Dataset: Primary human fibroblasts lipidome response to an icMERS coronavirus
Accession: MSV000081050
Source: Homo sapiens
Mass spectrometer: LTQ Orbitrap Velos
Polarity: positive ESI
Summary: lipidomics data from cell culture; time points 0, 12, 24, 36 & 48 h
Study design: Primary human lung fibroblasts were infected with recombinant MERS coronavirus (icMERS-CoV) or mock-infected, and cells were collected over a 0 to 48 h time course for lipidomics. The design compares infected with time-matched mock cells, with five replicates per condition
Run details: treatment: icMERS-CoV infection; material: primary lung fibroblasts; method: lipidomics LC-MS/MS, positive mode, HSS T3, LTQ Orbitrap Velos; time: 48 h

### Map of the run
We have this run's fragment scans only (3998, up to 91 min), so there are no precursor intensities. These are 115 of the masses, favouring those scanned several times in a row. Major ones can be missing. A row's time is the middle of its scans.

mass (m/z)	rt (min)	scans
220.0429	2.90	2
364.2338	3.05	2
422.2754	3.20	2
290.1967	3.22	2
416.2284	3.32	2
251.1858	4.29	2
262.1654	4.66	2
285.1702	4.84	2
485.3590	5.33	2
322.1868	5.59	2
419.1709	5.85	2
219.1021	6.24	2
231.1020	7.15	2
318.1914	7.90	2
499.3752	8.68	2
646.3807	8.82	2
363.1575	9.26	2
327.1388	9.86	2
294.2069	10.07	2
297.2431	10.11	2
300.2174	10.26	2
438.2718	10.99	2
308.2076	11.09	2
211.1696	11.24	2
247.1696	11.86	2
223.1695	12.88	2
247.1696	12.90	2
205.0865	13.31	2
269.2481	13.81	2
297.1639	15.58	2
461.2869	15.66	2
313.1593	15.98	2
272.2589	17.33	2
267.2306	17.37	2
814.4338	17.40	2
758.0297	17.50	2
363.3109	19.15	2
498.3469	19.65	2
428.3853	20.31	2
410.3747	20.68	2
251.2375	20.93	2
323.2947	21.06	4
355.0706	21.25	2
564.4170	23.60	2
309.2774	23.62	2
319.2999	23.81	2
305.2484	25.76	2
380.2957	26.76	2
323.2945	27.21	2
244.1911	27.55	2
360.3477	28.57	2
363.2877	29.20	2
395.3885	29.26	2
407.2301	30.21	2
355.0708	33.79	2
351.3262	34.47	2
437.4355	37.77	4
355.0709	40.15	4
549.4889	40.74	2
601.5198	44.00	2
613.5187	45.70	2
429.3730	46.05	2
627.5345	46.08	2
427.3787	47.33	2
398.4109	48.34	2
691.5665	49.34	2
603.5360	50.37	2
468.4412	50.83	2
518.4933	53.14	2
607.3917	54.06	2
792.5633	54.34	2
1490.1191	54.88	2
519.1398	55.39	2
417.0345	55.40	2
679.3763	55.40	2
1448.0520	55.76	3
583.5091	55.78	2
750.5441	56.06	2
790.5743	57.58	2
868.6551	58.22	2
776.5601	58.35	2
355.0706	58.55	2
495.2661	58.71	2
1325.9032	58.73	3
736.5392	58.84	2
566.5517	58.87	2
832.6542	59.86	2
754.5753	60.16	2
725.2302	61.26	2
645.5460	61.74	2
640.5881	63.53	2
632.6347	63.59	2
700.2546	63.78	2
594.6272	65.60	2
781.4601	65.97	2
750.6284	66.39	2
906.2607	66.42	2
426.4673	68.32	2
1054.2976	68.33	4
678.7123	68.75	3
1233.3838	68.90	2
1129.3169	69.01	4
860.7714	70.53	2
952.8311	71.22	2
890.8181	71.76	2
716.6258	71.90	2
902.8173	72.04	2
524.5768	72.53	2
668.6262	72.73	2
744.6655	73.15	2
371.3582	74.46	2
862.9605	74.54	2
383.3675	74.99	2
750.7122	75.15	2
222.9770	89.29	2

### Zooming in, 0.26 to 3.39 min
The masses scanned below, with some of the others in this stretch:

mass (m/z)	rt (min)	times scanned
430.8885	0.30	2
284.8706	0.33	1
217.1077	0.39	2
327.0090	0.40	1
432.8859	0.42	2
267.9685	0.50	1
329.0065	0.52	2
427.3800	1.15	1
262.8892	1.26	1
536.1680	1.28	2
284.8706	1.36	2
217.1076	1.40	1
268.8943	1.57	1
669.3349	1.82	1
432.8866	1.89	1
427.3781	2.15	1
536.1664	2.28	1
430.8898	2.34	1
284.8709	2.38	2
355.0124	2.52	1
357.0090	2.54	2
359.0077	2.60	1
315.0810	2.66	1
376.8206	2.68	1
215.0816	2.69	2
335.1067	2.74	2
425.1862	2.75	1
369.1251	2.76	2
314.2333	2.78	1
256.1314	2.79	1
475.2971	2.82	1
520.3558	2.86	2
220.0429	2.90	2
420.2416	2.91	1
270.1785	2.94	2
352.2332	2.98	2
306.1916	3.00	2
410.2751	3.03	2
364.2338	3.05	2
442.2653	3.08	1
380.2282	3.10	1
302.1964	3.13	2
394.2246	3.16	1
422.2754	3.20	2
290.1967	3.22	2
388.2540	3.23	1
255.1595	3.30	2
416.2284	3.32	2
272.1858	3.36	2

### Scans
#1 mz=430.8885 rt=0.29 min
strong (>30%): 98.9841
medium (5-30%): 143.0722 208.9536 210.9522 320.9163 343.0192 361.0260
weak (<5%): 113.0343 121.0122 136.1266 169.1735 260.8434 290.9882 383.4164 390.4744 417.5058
Likely inorganic or metal-containing ion.

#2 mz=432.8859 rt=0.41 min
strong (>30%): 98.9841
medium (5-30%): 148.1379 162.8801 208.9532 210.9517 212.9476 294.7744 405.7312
Likely inorganic or metal-containing ion.

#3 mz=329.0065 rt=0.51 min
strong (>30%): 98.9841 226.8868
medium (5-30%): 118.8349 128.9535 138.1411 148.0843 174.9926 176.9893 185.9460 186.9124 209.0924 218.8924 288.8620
Likely inorganic or metal-containing ion.

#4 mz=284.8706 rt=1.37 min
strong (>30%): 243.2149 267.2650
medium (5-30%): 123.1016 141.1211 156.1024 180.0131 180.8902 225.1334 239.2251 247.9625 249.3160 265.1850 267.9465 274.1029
Likely inorganic or metal-containing ion. This scan alone may not settle the call.

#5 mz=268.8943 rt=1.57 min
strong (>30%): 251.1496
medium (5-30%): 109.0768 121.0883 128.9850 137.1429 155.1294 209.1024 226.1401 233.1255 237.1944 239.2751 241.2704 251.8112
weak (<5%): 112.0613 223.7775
Unknown.

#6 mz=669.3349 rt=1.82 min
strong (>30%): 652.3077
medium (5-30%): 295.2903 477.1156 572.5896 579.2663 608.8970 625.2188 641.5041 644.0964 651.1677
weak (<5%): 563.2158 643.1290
Tentative formulas, best first: C31H49N4O12+ 0.26. Mass differences fit NH3 to 652.3077.

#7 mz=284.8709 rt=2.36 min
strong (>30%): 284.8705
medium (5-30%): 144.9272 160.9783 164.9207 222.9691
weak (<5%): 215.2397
Likely inorganic or metal-containing ion.

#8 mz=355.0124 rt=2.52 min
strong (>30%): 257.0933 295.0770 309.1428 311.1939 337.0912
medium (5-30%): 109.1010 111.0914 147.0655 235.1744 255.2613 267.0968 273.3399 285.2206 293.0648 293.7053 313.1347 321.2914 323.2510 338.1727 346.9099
By mass alone: 147.0655 C6H11O4+, 111.0914 C6H11N2+, 109.1010 C8H13+.

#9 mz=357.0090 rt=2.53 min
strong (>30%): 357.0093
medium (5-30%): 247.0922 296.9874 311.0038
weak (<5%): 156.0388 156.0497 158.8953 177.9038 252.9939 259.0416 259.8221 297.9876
Mass differences fit CH2O2 to 311.0038, C2H4O2 to 296.9874.

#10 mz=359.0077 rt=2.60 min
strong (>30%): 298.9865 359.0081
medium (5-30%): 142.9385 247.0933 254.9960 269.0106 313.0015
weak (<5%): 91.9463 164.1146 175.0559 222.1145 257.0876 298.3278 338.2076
Mass differences fit CH2O2 to 313.0015, C2H4O2 to 298.9865.

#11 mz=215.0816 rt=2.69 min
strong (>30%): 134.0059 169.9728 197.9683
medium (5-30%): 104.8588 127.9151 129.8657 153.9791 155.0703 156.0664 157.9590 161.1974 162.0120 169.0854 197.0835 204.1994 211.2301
By mass alone: 156.0664 C7H10NO3+.

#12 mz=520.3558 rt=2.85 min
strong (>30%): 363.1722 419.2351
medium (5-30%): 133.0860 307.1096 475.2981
C30H51NO4P+; most likely C30H47O4P as [M+NH4]+. No structure assigned.
Peaks: 307.1096 C16H20O4P+ | 363.1722 C20H28O4P+ loss of C10H23N | 419.2351 C24H36O4P+ loss of C6H15N | 475.2981 C28H44O4P+ loss of C2H7N
Chance of each structure for C30H47O4P [M+NH4]+: 37% bis(2,4-ditert-butylphenyl) ethyl phosphate, CCOP(=O)(Oc1ccc(C(C)(C)C)cc1C(C)(C)C)Oc1ccc(C(C)(C)C)cc1C(C)(C)C | 63% none of these

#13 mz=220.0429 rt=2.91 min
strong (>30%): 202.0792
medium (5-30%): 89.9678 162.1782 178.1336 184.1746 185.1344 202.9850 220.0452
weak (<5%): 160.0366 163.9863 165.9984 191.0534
Ion formula probably C11H10NO2S+. This scan alone may not settle the call. Much of the strong signal is not assigned to this ion.

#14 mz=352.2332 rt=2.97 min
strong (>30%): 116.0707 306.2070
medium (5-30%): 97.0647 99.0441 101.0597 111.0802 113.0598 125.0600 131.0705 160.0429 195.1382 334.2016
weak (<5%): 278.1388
Ion formula C16H34NO7+; adduct and structure open. This scan alone may not settle the call.

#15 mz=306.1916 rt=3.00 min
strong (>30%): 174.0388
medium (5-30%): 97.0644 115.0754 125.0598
By mass alone: 115.0754 C6H11O2+.

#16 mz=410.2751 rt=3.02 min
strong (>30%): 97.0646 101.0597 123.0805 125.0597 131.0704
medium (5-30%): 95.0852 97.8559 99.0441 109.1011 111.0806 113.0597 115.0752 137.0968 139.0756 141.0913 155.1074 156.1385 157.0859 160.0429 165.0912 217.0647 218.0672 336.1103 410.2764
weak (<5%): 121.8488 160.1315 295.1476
C19H40NO8+; most likely C19H36O8 as [M+NH4]+. No structure assigned.
Peaks: 95.0852 C7H11+ | 97.0646 C6H9O+ | 99.0441 C5H7O2+ | 101.0597 C5H9O2+ | 109.1011 C8H13+ | 111.0806 C7H11O+ | 113.0597 C6H9O2+ | 115.0752 C6H11O2+ | 123.0805 C8H11O+ | 125.0597 C7H9O2+ | 131.0704 C6H11O3+ | 137.0968 C9H13O+ | 139.0756 C8H11O2+ | 141.0913 C8H13O2+ | 155.1074 C9H15O2+ | 156.1385 C9H18NO+ | 157.0859 C8H13O3+ | 165.0912 C10H13O2+ | 410.2764 C19H40NO8+ precursor

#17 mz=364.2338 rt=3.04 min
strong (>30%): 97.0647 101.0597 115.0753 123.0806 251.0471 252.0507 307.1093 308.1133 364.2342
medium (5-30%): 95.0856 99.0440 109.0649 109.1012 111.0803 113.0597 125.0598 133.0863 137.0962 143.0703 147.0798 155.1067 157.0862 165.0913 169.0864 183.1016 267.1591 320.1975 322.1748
Ion formula probably C17H34NO7+.
Peaks: 95.0856 C7H11+ | 97.0647 C6H9O+ | 99.0440 C5H7O2+ | 101.0597 C5H9O2+ | 109.0649 C7H9O+ | 109.1012 C8H13+ | 111.0803 C7H11O+ | 113.0597 C6H9O2+ | 115.0753 C6H11O2+ | 123.0806 C8H11O+ | 125.0598 C7H9O2+ | 133.0863 C6H13O3+ | 137.0962 C9H13O+ | 143.0703 C7H11O3+ | 147.0798 C10H11O+ | 155.1067 C9H15O2+ | 157.0862 C8H13O3+ | 165.0913 C10H13O2+ | 169.0864 C9H13O3+ | 183.1016 C10H15O3+ | 267.1591 C15H23O4+ | 364.2342 C17H34NO7+ precursor

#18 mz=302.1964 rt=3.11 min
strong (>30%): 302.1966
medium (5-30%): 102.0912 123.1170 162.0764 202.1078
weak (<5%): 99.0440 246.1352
[M+H]+ of C15H27NO5; a weak lead is CC1(C)CC(OC(=O)CCC(=O)O)CC(C)(C)N1CCO or something close to it.
Peaks: 99.0440 C5H7O2+ | 102.0912 C5H12NO+ | 123.1170 C9H15+ loss of C6H13NO5 | 162.0764 C6H12NO4+ loss of C9H16O | 202.1078 C9H16NO4+ loss of C6H12O | 302.1966 C15H28NO5+ precursor

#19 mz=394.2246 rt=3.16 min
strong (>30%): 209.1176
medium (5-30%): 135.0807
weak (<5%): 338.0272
Bisphenol A bis(2,3-dihydroxypropyl) ether, CC(C)(c1ccc(OCC(O)CO)cc1)c1ccc(OCC(O)CO)cc1 or a close isomer (C21H28O6, [M+NH4]+).
Peaks: 135.0807 C9H11O+ | 209.1176 C12H17O3+ loss of C9H15NO3
Chance of each structure for C21H28O6 [M+NH4]+: 48% Bisphenol A bis(2,3-dihydroxypropyl) ether, CC(C)(c1ccc(OCC(O)CO)cc1)c1ccc(OCC(O)CO)cc1 | 52% none of these

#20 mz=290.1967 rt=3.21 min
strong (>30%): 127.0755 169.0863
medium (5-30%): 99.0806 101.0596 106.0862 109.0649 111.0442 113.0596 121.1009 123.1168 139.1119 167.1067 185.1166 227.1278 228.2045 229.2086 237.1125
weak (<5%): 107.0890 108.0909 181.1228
C14H28NO5+; most likely C14H24O5 as [M+NH4]+. No structure assigned.

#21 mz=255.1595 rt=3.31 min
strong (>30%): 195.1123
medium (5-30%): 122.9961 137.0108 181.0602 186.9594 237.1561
Ion formula C14H23O4+; adduct and structure open. This scan alone may not settle the call. Much of the strong signal is not assigned to this ion.

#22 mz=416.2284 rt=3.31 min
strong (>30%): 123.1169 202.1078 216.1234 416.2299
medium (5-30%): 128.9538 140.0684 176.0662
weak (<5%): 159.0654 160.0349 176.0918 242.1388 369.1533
Ion formula probably C20H34NO8+.
Peaks: 123.1169 C9H15+ | 159.0654 C7H11O4+ | 176.0918 C7H14NO4+ | 202.1078 C9H16NO4+ | 216.1234 C10H18NO4+ | 242.1388 C12H20NO4+ loss of C8H14O4 | 416.2299 C20H34NO8+ precursor

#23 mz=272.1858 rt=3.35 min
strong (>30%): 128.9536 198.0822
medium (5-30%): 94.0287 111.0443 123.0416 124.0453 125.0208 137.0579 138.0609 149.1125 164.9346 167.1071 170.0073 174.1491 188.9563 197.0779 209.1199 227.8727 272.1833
Ion formula probably C14H26NO4+. This scan alone may not settle the call.

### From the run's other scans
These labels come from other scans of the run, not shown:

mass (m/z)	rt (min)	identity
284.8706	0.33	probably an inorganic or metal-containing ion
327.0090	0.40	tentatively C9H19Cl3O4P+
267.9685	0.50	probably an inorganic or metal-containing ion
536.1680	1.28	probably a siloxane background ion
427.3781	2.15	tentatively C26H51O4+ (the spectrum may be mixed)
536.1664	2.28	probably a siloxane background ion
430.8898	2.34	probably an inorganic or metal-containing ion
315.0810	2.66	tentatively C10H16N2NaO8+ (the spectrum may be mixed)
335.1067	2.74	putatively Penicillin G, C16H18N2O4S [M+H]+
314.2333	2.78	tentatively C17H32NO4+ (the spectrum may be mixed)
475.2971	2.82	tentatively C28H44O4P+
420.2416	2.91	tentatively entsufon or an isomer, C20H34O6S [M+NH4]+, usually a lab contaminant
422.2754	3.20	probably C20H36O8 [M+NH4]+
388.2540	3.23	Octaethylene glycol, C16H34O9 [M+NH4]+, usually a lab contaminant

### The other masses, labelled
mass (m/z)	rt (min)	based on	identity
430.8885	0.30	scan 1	probably an inorganic or metal-containing ion
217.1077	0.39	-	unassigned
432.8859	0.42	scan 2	probably an inorganic or metal-containing ion
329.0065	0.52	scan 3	probably an inorganic or metal-containing ion
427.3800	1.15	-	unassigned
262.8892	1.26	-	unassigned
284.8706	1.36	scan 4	probably an inorganic or metal-containing ion
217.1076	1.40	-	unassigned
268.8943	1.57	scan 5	unassigned
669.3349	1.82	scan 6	unassigned
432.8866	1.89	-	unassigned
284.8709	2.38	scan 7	probably an inorganic or metal-containing ion
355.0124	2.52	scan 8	unassigned
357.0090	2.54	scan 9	unassigned
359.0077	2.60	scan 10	unassigned
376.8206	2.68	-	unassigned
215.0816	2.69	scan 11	unassigned
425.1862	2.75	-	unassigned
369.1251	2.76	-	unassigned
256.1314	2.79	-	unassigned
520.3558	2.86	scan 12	probably C30H47O4P [M+NH4]+
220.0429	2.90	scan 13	tentatively C11H10NO2S+ (the spectrum may be mixed)
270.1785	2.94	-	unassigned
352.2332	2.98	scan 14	probably C16H34NO7+
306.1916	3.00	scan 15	unassigned
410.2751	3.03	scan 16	probably C19H36O8 [M+NH4]+
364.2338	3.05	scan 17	tentatively C17H34NO7+
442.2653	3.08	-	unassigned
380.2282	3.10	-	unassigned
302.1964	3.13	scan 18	tentatively CC1(C)CC(OC(=O)CCC(=O)O)CC(C)(C)N1CCO or an isomer, C15H27NO5 [M+H]+, usually a lab contaminant
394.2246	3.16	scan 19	Bisphenol A bis(2,3-dihydroxypropyl) ether or an isomer, C21H28O6 [M+NH4]+, usually a lab contaminant
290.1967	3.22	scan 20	probably C14H24O5 [M+NH4]+
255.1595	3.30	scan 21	probably C14H23O4+ (the spectrum may be mixed)
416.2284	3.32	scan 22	tentatively C20H34NO8+
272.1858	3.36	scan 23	tentatively C14H26NO4+